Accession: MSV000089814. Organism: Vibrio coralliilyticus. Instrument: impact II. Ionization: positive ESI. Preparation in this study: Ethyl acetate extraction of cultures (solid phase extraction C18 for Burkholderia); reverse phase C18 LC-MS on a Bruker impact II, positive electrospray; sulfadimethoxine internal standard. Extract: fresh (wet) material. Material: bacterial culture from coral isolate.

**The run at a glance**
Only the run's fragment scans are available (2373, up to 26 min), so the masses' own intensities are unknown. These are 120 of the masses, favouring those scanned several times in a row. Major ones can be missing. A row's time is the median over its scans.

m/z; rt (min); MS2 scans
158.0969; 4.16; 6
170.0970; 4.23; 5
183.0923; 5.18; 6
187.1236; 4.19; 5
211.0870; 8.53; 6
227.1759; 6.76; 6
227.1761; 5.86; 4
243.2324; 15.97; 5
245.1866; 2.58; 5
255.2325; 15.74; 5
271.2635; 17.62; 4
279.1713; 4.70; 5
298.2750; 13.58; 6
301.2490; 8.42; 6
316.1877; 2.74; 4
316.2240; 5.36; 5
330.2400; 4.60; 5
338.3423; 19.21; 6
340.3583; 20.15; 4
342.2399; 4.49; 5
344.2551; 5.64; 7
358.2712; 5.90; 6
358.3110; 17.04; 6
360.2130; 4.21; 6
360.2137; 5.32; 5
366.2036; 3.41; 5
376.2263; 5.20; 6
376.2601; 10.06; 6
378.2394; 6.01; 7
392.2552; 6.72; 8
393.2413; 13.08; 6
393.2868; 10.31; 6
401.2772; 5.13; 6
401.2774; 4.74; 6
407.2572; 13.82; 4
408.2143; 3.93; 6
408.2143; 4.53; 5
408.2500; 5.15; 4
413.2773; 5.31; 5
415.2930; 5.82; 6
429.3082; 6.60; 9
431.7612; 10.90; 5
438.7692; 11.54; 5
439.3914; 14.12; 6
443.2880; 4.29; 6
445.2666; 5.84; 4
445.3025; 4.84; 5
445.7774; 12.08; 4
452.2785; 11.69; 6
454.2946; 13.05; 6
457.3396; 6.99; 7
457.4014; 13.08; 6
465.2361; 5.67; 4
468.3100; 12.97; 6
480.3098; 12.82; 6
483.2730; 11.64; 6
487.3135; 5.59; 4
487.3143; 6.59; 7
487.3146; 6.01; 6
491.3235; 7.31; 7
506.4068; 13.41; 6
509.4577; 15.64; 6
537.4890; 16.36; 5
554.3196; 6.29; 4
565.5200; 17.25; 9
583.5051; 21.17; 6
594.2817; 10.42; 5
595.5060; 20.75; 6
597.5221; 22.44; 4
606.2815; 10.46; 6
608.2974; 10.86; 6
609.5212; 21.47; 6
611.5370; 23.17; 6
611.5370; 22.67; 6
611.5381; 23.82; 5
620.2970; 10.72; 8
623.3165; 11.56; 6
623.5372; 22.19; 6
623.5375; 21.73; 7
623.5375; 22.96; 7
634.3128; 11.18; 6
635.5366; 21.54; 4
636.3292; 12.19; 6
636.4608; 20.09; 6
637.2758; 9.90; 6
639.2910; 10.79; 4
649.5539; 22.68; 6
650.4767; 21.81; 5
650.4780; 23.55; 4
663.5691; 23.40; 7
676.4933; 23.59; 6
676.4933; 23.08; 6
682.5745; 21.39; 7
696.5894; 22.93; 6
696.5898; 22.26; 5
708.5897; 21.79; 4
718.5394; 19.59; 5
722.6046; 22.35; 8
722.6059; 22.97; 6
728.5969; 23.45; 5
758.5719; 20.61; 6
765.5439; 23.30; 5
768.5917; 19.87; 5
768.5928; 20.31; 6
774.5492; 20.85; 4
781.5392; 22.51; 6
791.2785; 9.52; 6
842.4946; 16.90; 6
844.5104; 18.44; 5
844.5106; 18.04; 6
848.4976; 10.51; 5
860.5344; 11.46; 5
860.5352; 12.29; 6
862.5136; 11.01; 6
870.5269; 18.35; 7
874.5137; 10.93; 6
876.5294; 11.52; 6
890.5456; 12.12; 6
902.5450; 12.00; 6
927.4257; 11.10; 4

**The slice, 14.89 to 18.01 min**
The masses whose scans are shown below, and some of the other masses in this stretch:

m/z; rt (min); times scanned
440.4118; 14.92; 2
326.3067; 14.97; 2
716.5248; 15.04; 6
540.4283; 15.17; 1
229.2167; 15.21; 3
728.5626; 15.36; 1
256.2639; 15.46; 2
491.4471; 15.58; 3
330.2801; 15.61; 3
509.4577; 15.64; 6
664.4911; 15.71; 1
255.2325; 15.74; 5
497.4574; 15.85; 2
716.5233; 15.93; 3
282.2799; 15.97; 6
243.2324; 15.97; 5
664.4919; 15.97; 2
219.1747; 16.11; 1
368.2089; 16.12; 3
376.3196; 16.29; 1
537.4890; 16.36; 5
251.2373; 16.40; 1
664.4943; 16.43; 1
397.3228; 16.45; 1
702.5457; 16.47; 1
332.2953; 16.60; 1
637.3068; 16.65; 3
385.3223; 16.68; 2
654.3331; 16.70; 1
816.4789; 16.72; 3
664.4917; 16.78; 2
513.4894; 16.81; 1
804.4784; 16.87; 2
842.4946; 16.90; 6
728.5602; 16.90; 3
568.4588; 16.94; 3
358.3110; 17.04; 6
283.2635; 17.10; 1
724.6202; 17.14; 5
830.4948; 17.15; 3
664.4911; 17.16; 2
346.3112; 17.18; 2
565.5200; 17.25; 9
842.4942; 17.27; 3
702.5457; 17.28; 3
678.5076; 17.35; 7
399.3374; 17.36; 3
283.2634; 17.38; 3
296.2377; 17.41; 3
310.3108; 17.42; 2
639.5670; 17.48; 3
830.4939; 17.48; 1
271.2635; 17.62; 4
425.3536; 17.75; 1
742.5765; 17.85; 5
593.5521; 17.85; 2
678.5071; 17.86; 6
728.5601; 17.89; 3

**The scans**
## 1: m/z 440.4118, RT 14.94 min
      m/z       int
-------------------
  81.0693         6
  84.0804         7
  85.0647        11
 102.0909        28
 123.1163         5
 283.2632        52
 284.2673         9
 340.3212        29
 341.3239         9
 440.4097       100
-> Likely formula C27H53NO3 ([M+H]+, ion C27H54NO3+). (p = 0.93). Likely class: Fatty Acyls.
Assigned peaks:
  81.0693 = C6H9+
  84.0804 = C5H10N+
  85.0647 = C5H9O+
  102.0909 = C5H12NO+
  123.1163 = C9H15+
  283.2632 = C18H35O2+ (C9H19NO lost)
  340.3212 = C21H42NO2+ (C6H12O lost)
  440.4097 = C27H54NO3+ precursor
Ranked candidates for C27H53NO3 [M+H]+:
  CCCCCCCCCCCCCCCC(=O)OCCN1C(C)(C)CC(O)CC1(C)C (in silico) (21%)
  not listed (79%)

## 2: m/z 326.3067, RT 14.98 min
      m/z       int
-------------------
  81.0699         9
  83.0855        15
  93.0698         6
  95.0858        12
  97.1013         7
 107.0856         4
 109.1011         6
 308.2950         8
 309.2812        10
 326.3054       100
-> A weak lead: NAE 18:1, C20H39NO2, [M+H]+. (p = 0.51).
Assigned peaks:
  81.0699 = C6H9+
  83.0855 = C6H11+
  93.0698 = C7H9+
  95.0858 = C7H11+
  97.1013 = C7H13+
  107.0856 = C8H11+
  109.1011 = C8H13+
  308.2950 = C20H38NO+ (H2O lost)
  326.3054 = C20H40NO2+ precursor

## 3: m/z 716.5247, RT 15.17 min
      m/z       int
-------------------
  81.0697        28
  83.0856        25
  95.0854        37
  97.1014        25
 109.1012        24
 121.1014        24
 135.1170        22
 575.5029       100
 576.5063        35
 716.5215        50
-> phosphatidylethanolamine; PE 34:2; C39H74NO8P; [M+H]+. Only the total of carbons and double bonds is known.
Assigned peaks:
  81.0697 = C6H9+
  83.0856 = C6H11+
  95.0854 = C7H11+
  97.1014 = C7H13+
  109.1012 = C8H13+
  121.1014 = C9H13+
  135.1170 = C10H15+
  575.5029 = C37H67O4+ (C2H8NO4P lost)
  716.5215 = C39H75NO8P+ precursor

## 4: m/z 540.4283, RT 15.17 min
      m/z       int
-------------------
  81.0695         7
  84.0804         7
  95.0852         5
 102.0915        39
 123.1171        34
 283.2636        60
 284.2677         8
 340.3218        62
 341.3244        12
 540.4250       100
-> Likely formula C31H57NO6 ([M+H]+, ion C31H58NO6+). (p = 0.95). Likely class: Fatty Acyls.
Assigned peaks:
  81.0695 = C6H9+
  84.0804 = C5H10N+
  95.0852 = C7H11+
  102.0915 = C5H12NO+
  123.1171 = C9H15+
  283.2636 = C18H35O2+
  340.3218 = C21H42NO2+
  540.4250 = C31H58NO6+ precursor
Ranked candidates for C31H57NO6 [M+H]+:
  CCCCCCCCCCCCCCCC(=O)OCCN1C(C)(C)CC(OC(=O)CCC(=O)O)CC1(C)C (in silico) (23%)
  not listed (77%)

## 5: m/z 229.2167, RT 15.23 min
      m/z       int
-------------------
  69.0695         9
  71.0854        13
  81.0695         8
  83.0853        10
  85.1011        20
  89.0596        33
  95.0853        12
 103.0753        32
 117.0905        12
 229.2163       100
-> Likely formula C14H28O2 ([M+H]+, ion C14H29O2+). (p = 1.00). Likely class: Fatty Acyls.
Assigned peaks:
  69.0695 = C5H9+ (C9H20O2 lost)
  71.0854 = C5H11+ (C9H18O2 lost)
  81.0695 = C6H9+
  83.0853 = C6H11+ (C8H18O2 lost)
  85.1011 = C6H13+ (C8H16O2 lost)
  95.0853 = C7H11+
  103.0753 = C5H11O2+ (C9H18 lost)
  117.0905 = C6H13O2+ (C8H16 lost)
  229.2163 = C14H29O2+ precursor
Ranked candidates for C14H28O2 [M+H]+:
  Ethyl dodecanoate, CCCCCCCCCCCC(=O)OCC (8%)
  Myristic acid, CCCCCCCCCCCCCC(=O)O (7%)
  not listed (85%)

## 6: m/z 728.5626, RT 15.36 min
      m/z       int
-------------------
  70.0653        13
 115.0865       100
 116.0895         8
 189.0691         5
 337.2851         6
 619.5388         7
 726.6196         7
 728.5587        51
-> By mass alone: 115.0865 C5H11N2O+, 70.0653 C4H8N+.

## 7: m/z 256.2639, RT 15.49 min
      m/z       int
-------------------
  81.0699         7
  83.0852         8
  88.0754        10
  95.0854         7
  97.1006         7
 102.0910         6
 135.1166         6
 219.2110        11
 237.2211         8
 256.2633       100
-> Composition C16H34NO+; not identified further. (p = 0.98). Likely class: Fatty Acyls. A better scan would help confirm this.
Assigned peaks:
  81.0699 = C6H9+
  83.0852 = C6H11+ (C10H23NO lost)
  88.0754 = C4H10NO+ (C12H24 lost)
  95.0854 = C7H11+
  97.1006 = C7H13+ (C9H21NO lost)
  102.0910 = C5H12NO+ (C11H22 lost)
  135.1166 = C10H15+
  256.2633 = C16H34NO+ precursor

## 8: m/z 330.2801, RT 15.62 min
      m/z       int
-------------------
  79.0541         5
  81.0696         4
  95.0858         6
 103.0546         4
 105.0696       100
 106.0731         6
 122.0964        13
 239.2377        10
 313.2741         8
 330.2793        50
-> Composition C22H36NO+; not identified further. (p = 1.00).
Assigned peaks:
  79.0541 = C6H7+
  81.0696 = C6H9+
  95.0858 = C7H11+
  105.0696 = C8H9+
  122.0964 = C8H12N+
  239.2377 = C16H31O+ (C6H5N lost)
  330.2793 = C22H36NO+ precursor

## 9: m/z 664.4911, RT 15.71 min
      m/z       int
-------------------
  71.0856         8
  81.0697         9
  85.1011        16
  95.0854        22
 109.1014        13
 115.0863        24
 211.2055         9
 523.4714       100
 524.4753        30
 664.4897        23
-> Fragments are those of a phosphatidylethanolamine. Mass fits PE 30:0, C35H70NO8P, as [M+H]+.
Assigned peaks:
  71.0856 = C5H11+
  81.0697 = C6H9+
  85.1011 = C6H13+
  95.0854 = C7H11+
  109.1014 = C8H13+
  211.2055 = C14H27O+
  523.4714 = C33H63O4+ (C2H8NO4P lost)
  664.4897 = C35H71NO8P+ precursor

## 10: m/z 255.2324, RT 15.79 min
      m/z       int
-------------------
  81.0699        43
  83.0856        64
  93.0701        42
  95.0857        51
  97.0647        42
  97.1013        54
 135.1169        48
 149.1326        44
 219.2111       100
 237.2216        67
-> Composition C16H31O2+; not identified further. (p = 1.00).
Assigned peaks:
  81.0699 = C6H9+ (C10H22O2 lost)
  83.0856 = C6H11+ (C10H20O2 lost)
  93.0701 = C7H9+
  95.0857 = C7H11+ (C9H20O2 lost)
  97.0647 = C6H9O+ (C10H22O lost)
  97.1013 = C7H13+ (C9H18O2 lost)
  135.1169 = C10H15+
  219.2111 = C16H27+ (2 H2O lost)
  237.2216 = C16H29O+ (H2O lost)

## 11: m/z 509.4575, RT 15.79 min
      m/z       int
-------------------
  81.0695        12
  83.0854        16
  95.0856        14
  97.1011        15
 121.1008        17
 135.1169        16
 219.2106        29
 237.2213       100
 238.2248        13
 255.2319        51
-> Composition C32H61O4+; not identified further. (p = 1.00).
Assigned peaks:
  81.0695 = C6H9+
  83.0854 = C6H11+
  95.0856 = C7H11+
  97.1011 = C7H13+
  121.1008 = C9H13+
  135.1169 = C10H15+
  219.2106 = C16H27+
  237.2213 = C16H29O+
  255.2319 = C16H31O2+

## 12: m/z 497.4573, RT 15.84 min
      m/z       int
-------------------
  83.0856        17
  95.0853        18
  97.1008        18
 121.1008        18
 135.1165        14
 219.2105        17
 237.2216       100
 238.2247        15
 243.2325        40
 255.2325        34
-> Composition C31H61O4+; not identified further. (p = 0.98). Likely class: Fatty Acyls.
Assigned peaks:
  83.0856 = C6H11+
  95.0853 = C7H11+
  97.1008 = C7H13+
  121.1008 = C9H13+
  135.1165 = C10H15+
  219.2105 = C16H27+
  237.2216 = C16H29O+
  243.2325 = C15H31O2+
  255.2325 = C16H31O2+

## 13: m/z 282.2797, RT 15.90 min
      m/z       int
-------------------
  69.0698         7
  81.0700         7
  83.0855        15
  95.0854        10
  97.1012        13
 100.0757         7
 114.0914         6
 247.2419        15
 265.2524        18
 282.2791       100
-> Lipid FA 18:1 amide (C18H35NO, [M+H]+), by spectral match. Double-bond position and branching are not determined. Class: fatty acid amide.
Assigned peaks:
  81.0700 = C6H9+
  83.0855 = C6H11+ (C12H25NO lost)
  95.0854 = C7H11+ (C11H25NO lost)
  97.1012 = C7H13+ (C11H23NO lost)
  100.0757 = C5H10NO+ (C13H26 lost)
  114.0914 = C6H12NO+ (C12H24 lost)
  247.2419 = C18H31+ (H2O + NH3 lost)
  265.2524 = C18H33O+ (NH3 lost)
  282.2791 = C18H36NO+ precursor

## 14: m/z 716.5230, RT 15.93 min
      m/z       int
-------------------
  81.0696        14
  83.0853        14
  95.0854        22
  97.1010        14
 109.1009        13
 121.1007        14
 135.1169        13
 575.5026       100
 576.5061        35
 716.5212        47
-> [M+H]+ of PE 34:2, C39H74NO8P (rule-based lipid annotation). Only the total of carbons and double bonds is known.
Assigned peaks:
  81.0696 = C6H9+
  83.0853 = C6H11+
  95.0854 = C7H11+
  97.1010 = C7H13+
  109.1009 = C8H13+
  121.1007 = C9H13+
  135.1169 = C10H15+
  575.5026 = C37H67O4+ (C2H8NO4P lost)
  716.5212 = C39H75NO8P+ precursor

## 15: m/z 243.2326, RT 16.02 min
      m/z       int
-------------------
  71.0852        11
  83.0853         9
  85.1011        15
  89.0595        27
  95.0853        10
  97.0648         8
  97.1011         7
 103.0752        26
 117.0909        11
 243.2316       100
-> Composition C15H31O2+; not identified further. (p = 1.00). Likely class: Fatty Acyls.
Assigned peaks:
  71.0852 = C5H11+ (C10H20O2 lost)
  83.0853 = C6H11+ (C9H20O2 lost)
  85.1011 = C6H13+ (C9H18O2 lost)
  95.0853 = C7H11+
  97.0648 = C6H9O+
  97.1011 = C7H13+ (C8H18O2 lost)
  103.0752 = C5H11O2+ (C10H20 lost)
  117.0909 = C6H13O2+ (C9H18 lost)
  243.2316 = C15H31O2+ precursor

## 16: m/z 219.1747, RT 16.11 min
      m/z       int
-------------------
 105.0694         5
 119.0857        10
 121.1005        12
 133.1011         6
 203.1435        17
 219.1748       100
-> Composition C15H23O+; not identified further. (p = 1.00).
Assigned peaks:
  105.0694 = C8H9+ (C7H14O lost)
  119.0857 = C9H11+ (C6H12O lost)
  121.1005 = C9H13+ (C6H10O lost)
  133.1011 = C10H13+ (C5H10O lost)
  203.1435 = C14H19O+ (CH4 lost)
  219.1748 = C15H23O+ precursor

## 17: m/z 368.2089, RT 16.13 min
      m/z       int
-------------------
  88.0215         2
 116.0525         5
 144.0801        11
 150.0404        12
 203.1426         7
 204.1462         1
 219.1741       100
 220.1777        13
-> By mass alone: 144.0801 C10H10N+.

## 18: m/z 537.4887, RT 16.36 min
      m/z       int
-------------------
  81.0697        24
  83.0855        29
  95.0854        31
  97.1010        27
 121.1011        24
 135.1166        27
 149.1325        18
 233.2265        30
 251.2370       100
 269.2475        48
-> Composition C34H65O4+; not identified further. (p = 1.00).
Assigned peaks:
  81.0697 = C6H9+
  83.0855 = C6H11+
  95.0854 = C7H11+
  97.1010 = C7H13+
  121.1011 = C9H13+
  135.1166 = C10H15+
  149.1325 = C11H17+
  233.2265 = C17H29+
  251.2370 = C17H31O+
  269.2475 = C17H33O2+

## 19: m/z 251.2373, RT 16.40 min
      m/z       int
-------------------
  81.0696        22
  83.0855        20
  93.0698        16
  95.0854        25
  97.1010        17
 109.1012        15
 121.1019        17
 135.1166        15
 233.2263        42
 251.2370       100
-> Composition C17H31O+; not identified further. (p = 1.00).
Assigned peaks:
  81.0696 = C6H9+ (C11H22O lost)
  83.0855 = C6H11+ (C11H20O lost)
  93.0698 = C7H9+ (C10H22O lost)
  95.0854 = C7H11+ (C10H20O lost)
  97.1010 = C7H13+ (C10H18O lost)
  109.1012 = C8H13+ (C9H18O lost)
  121.1019 = C9H13+ (C8H18O lost)
  135.1166 = C10H15+ (C7H16O lost)
  233.2263 = C17H29+ (H2O lost)
  251.2370 = C17H31O+ precursor

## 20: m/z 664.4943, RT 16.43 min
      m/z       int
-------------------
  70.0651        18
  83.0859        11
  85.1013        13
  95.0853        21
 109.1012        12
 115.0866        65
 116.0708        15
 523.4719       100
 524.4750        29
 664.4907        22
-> Level 3: PE 30:0 | C35H70NO8P | [M+H]+.
Assigned peaks:
  70.0651 = C4H8N+
  83.0859 = C6H11+
  85.1013 = C6H13+
  95.0853 = C7H11+
  109.1012 = C8H13+
  116.0708 = C5H10NO2+
  523.4719 = C33H63O4+ (C2H8NO4P lost)
  664.4907 = C35H71NO8P+ precursor

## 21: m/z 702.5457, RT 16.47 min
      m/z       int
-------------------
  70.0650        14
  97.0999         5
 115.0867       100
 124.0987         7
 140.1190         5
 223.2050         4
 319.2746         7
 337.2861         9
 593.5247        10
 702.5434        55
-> By mass alone: 115.0867 C5H11N2O+, 70.0650 C4H8N+.

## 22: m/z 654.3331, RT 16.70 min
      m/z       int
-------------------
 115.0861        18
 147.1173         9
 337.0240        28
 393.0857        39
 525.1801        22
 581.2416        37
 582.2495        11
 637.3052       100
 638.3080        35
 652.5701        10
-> Ion formula probably C33H54NO8P2+. Another ion of the same compound would help confirm this. (p = 0.74).
Assigned peaks:
  147.1173 = C11H15+
  337.0240 = C11H15O8P2+
  393.0857 = C15H23O8P2+
  525.1801 = C25H35O8P2+ (C8H19N lost)
  581.2416 = C29H43O8P2+ (C4H11N lost)
  582.2495 = C29H44O8P2+•
  637.3052 = C33H51O8P2+ (NH3 lost)

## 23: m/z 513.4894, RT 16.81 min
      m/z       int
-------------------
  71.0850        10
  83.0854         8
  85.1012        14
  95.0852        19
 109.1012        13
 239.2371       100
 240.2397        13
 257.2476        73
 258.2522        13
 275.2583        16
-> Composition C32H65O4+; not identified further. (p = 1.00). Likely class: Fatty Acyls.
Assigned peaks:
  71.0850 = C5H11+
  83.0854 = C6H11+
  85.1012 = C6H13+
  95.0852 = C7H11+
  109.1012 = C8H13+
  239.2371 = C16H31O+
  257.2476 = C16H33O2+
  275.2583 = C16H35O3+

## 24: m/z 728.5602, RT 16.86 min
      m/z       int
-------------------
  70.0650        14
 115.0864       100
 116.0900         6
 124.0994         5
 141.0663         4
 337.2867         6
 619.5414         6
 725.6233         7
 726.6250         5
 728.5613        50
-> By mass alone: 115.0864 C5H11N2O+, 70.0650 C4H8N+.

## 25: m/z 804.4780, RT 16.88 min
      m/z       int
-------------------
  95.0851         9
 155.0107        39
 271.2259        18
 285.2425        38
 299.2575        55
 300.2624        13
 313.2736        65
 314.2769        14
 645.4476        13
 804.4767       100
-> By mass alone: 95.0851 C7H11+.

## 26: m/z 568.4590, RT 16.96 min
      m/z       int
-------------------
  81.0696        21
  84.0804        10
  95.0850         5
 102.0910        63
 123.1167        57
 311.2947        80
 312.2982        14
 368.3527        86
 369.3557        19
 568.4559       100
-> Composition C33H62NO6+; not identified further. (p = 0.99).
Assigned peaks:
  81.0696 = C6H9+
  84.0804 = C5H10N+
  95.0850 = C7H11+
  102.0910 = C5H12NO+
  123.1167 = C9H15+
  311.2947 = C20H39O2+
  368.3527 = C23H46NO2+
  568.4559 = C33H62NO6+ precursor

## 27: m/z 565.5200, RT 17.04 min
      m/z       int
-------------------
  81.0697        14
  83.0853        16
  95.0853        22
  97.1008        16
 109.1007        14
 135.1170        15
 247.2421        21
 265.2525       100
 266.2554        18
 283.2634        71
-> Composition C36H69O4+; not identified further. (p = 1.00). Likely class: Fatty Acyls.
Assigned peaks:
  81.0697 = C6H9+
  83.0853 = C6H11+
  95.0853 = C7H11+
  97.1008 = C7H13+
  109.1007 = C8H13+
  135.1170 = C10H15+
  247.2421 = C18H31+
  265.2525 = C18H33O+
  283.2634 = C18H35O2+

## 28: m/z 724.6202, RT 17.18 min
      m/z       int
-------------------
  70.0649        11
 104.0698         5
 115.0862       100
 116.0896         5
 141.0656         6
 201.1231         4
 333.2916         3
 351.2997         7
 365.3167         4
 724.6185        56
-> By mass alone: 141.0656 C6H9N2O2+, 115.0862 C5H11N2O+, 70.0649 C4H8N+.

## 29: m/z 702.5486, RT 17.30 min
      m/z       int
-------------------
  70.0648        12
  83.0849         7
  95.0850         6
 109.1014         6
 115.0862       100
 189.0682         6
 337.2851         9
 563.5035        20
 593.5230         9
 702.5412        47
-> By mass alone: 115.0862 C5H11N2O+, 109.1014 C8H13+, 95.0850 C7H11+, 83.0849 C6H11+, 70.0648 C4H8N+.

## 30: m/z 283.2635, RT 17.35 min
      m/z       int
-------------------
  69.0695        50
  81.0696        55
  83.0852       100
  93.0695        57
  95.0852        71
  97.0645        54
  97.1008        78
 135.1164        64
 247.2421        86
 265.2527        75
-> Composition C18H35O2+; not identified further. (p = 1.00).
Assigned peaks:
  69.0695 = C5H9+
  81.0696 = C6H9+
  83.0852 = C6H11+
  93.0695 = C7H9+
  95.0852 = C7H11+ (C11H24O2 lost)
  97.0645 = C6H9O+ (C12H26O lost)
  97.1008 = C7H13+ (C11H22O2 lost)
  135.1164 = C10H15+
  247.2421 = C18H31+ (2 H2O lost)
  265.2527 = C18H33O+ (H2O lost)

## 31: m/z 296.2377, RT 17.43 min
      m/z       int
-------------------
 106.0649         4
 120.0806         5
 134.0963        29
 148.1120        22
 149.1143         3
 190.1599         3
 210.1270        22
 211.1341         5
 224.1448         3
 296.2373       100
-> Likely formula C21H29N ([M+H]+, ion C21H30N+). (p = 0.96).
Assigned peaks:
  106.0649 = C7H8N+ (C14H22 lost)
  120.0806 = C8H10N+ (C13H20 lost)
  134.0963 = C9H12N+ (C12H18 lost)
  148.1120 = C10H14N+ (C11H16 lost)
  190.1599 = C13H20N+ (C8H10 lost)
  210.1270 = C15H16N+ (C6H14 lost)
  296.2373 = C21H30N+ precursor

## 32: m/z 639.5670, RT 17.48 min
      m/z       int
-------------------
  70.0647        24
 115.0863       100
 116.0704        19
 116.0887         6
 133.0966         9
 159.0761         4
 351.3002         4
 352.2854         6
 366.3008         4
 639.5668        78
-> Likely formula C38H74N2O5 ([M+H]+, ion C38H75N2O5+). (p = 1.00). Likely class: Carboxylic acids and derivatives.
Assigned peaks:
  70.0647 = C4H8N+
  115.0863 = C5H11N2O+
  116.0704 = C5H10NO2+
  133.0966 = C5H13N2O2+
  352.2854 = C21H38NO3+
  366.3008 = C22H40NO3+
  639.5668 = C38H75N2O5+ precursor
Ranked candidates for C38H74N2O5 [M+H]+:
  CCCCCCCCCCCCCCCCC(=O)OC(CCCCCCCCCCCCC)CC(=O)NC(CCCN)C(=O)O (in silico) (8%)
  CCCCCCCCCCCCCCCCC(=O)OC(CCCCCCCC)CCCCCCC(=O)NC(CCCN)C(=O)O (3%)
  CC(C)CCCCCCCCCCCCCC(=O)OC(CCCCCCCCCCC(C)C)CC(=O)NC(CCCN)C(=O)O (in silico) (3%)
  not listed (86%)

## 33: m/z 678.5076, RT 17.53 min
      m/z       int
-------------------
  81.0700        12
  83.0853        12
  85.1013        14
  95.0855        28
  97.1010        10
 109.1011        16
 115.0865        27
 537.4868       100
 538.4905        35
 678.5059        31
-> phosphatidylethanolamine; PE 31:0; C36H72NO8P; [M+H]+. Only the total of carbons and double bonds is known.
Assigned peaks:
  81.0700 = C6H9+
  83.0853 = C6H11+
  85.1013 = C6H13+
  95.0855 = C7H11+
  97.1010 = C7H13+
  109.1011 = C8H13+
  537.4868 = C34H65O4+ (C2H8NO4P lost)
  678.5059 = C36H73NO8P+ precursor

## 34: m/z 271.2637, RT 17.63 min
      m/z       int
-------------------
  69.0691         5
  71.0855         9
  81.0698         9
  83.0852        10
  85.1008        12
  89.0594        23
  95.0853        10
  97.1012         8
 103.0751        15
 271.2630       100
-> Likely formula C17H34O2 ([M+H]+, ion C17H35O2+). (p = 1.00). Likely class: Fatty Acyls.
Assigned peaks:
  69.0691 = C5H9+
  71.0855 = C5H11+
  81.0698 = C6H9+
  83.0852 = C6H11+ (C11H24O2 lost)
  85.1008 = C6H13+ (C11H22O2 lost)
  95.0853 = C7H11+
  97.1012 = C7H13+ (C10H22O2 lost)
  103.0751 = C5H11O2+ (C12H24 lost)
  271.2630 = C17H35O2+ precursor

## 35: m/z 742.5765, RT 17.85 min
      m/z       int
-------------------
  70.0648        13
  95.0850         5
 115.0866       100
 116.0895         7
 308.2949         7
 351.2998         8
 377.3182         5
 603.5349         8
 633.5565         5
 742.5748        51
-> By mass alone: 115.0866 C5H11N2O+, 70.0648 C4H8N+.

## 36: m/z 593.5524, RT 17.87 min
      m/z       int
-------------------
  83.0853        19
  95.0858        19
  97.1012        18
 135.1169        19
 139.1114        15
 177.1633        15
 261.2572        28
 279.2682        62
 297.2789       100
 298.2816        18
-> Composition C38H73O4+; not identified further. (p = 0.98).
Assigned peaks:
  83.0853 = C6H11+
  95.0858 = C7H11+
  97.1012 = C7H13+
  135.1169 = C10H15+
  139.1114 = C9H15O+
  177.1633 = C13H21+
  261.2572 = C19H33+
  279.2682 = C19H35O+
  297.2789 = C19H37O2+

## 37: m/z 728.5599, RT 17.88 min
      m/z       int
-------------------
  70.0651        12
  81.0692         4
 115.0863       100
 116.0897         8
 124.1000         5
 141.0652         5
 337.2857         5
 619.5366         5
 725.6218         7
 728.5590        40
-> By mass alone: 141.0652 C6H9N2O2+, 115.0863 C5H11N2O+, 70.0651 C4H8N+.

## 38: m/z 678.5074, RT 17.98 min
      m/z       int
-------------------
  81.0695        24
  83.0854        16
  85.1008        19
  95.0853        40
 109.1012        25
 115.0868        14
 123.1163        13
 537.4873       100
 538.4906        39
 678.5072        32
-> Lipid: PE 31:0 (C36H72NO8P, [M+H]+).
Assigned peaks:
  81.0695 = C6H9+
  83.0854 = C6H11+
  85.1008 = C6H13+
  95.0853 = C7H11+
  109.1012 = C8H13+
  123.1163 = C9H15+
  537.4873 = C34H65O4+ (C2H8NO4P lost)
  678.5072 = C36H73NO8P+ precursor

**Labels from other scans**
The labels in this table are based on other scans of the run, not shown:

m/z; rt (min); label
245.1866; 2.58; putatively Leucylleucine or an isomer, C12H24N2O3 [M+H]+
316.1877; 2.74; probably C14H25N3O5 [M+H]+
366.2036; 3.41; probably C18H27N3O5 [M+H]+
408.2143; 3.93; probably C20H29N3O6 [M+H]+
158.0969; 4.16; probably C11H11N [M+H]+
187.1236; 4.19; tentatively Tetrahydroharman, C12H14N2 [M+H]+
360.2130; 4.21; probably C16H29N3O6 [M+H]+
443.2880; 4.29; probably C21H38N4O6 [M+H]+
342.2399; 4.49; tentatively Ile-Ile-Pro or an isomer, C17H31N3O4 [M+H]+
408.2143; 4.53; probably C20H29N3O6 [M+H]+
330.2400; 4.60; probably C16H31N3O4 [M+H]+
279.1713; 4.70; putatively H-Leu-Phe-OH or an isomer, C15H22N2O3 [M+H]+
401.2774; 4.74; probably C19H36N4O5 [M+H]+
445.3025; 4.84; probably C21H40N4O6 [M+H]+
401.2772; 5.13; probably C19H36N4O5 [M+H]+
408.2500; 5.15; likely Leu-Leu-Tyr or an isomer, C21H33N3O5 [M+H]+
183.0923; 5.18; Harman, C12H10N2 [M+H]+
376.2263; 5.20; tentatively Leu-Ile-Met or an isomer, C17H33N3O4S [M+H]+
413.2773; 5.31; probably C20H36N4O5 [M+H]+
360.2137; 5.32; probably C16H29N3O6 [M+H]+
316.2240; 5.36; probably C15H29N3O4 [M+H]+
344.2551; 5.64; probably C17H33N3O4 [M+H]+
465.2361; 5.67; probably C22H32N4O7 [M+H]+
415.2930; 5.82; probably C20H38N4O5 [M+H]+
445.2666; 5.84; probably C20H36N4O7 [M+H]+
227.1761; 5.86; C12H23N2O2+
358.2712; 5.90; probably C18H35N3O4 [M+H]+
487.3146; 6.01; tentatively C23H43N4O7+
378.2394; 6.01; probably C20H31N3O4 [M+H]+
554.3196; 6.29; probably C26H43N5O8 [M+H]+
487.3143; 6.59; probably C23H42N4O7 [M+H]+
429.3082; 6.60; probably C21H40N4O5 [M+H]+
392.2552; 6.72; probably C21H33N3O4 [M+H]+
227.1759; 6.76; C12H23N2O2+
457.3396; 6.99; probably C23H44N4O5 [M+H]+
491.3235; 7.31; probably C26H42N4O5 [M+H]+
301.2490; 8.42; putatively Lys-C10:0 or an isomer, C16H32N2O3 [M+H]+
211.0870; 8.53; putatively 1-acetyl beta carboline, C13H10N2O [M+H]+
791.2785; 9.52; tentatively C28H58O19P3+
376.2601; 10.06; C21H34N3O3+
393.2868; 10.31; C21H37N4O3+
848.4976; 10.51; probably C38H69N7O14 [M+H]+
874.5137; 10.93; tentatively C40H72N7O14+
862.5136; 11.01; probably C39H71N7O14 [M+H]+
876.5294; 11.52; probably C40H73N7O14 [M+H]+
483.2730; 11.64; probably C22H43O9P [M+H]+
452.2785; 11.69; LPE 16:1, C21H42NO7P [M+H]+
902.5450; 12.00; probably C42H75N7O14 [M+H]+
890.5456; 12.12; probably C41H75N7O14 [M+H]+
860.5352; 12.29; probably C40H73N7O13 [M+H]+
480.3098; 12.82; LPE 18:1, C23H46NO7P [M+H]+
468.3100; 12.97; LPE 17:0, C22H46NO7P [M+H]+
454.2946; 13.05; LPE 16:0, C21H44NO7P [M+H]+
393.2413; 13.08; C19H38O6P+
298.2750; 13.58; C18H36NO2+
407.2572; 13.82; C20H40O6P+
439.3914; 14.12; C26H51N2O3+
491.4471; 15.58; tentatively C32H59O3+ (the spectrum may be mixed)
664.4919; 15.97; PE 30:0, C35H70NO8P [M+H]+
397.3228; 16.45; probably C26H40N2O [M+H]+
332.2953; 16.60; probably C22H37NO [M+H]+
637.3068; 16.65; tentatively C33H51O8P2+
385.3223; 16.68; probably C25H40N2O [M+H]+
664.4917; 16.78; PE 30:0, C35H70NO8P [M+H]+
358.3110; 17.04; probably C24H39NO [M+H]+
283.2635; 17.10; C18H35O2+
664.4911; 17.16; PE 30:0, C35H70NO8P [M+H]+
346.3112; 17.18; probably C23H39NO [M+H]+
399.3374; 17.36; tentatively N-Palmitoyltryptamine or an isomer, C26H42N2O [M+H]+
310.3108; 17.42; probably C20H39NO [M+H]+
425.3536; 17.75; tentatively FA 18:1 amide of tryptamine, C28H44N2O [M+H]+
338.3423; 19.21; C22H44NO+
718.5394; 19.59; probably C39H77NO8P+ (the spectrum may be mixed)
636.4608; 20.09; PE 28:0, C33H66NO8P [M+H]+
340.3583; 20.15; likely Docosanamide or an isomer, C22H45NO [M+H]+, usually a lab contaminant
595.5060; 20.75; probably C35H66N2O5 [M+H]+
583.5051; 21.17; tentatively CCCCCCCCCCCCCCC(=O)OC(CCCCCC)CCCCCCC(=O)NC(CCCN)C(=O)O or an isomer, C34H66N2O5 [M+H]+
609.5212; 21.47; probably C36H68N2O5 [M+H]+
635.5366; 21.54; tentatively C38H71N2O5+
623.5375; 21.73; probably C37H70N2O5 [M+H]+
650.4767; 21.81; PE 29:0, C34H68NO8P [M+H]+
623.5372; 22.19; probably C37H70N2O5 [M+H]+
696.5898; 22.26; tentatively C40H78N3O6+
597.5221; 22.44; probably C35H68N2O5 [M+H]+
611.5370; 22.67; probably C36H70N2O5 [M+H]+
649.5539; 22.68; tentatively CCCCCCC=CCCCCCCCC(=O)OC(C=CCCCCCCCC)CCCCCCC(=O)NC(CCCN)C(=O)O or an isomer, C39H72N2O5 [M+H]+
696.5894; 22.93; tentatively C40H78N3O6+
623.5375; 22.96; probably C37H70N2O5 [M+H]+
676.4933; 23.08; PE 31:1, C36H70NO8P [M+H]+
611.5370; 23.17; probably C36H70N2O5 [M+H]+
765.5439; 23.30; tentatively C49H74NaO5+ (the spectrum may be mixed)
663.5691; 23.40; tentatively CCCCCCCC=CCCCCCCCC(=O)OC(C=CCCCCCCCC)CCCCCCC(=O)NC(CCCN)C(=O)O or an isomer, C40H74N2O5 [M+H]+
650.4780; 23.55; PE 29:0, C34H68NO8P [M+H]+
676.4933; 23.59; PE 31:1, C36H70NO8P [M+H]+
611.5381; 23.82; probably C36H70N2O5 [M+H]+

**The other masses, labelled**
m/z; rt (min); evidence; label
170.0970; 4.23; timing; probably [M+H-NH3]+ of the molecule that gives 187.1236 (tentatively Tetrahydroharman)
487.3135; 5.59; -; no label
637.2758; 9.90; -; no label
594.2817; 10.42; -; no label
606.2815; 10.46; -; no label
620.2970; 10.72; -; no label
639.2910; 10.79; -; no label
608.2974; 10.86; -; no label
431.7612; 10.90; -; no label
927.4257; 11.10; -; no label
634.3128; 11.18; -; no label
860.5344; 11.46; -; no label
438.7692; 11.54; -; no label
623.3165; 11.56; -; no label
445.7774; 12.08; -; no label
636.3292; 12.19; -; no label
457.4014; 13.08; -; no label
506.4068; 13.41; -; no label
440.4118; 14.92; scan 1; probably C27H53NO3 [M+H]+
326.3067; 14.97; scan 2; tentatively NAE 18:1, C20H39NO2 [M+H]+
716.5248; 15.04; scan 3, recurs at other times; PE 34:2, C39H74NO8P [M+H]+ (perhaps background, or a peak's tail)
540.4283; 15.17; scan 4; probably C31H57NO6 [M+H]+
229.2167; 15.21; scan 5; probably C14H28O2 [M+H]+
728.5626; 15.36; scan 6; no label
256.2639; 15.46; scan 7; probably C16H34NO+
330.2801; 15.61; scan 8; C22H36NO+
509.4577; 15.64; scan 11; C32H61O4+
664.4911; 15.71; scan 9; PE 30:0, C35H70NO8P [M+H]+
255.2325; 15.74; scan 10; C16H31O2+
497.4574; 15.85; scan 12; C31H61O4+
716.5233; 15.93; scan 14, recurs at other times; PE 34:2, C39H74NO8P [M+H]+ (perhaps background, or a peak's tail)
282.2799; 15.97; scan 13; putatively FA 18:1 amide, C18H35NO [M+H]+, usually a lab contaminant
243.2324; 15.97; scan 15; C15H31O2+
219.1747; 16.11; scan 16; C15H23O+
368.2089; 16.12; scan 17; no label
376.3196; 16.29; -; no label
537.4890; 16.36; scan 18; C34H65O4+
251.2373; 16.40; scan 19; C17H31O+
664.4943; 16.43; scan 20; PE 30:0, C35H70NO8P [M+H]+
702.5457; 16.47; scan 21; no label
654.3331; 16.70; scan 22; tentatively C33H54NO8P2+
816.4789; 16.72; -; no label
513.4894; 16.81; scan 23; C32H65O4+
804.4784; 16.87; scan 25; no label
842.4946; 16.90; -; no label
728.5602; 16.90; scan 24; no label
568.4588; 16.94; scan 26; C33H62NO6+
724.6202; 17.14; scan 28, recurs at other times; no label (perhaps background, or a peak's tail)
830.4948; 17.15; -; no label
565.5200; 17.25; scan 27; C36H69O4+
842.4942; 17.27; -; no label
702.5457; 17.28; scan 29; no label
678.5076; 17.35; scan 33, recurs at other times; PE 31:0, C36H72NO8P [M+H]+ (perhaps background, or a peak's tail)
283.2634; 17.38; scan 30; C18H35O2+
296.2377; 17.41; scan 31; probably C21H29N [M+H]+
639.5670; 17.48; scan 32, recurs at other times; probably C38H74N2O5 [M+H]+ (perhaps background, or a peak's tail)
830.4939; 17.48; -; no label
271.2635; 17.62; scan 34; probably C17H34O2 [M+H]+
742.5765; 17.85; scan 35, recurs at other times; no label (perhaps background, or a peak's tail)
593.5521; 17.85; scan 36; C38H73O4+
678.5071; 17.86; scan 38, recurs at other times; PE 31:0, C36H72NO8P [M+H]+ (perhaps background, or a peak's tail)
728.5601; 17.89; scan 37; no label
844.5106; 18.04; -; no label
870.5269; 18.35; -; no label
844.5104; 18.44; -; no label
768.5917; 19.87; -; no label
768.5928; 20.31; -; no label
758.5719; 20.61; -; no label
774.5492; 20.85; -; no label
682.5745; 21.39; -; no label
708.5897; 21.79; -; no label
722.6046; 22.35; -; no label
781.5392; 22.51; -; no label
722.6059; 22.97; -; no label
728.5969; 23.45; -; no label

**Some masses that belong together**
- At 4.19 min, 2 masses probably come from one molecule, tentatively Tetrahydroharman (C12H14N2): 187.1236 [M+H]+ and 170.0970 [M+H-NH3]+.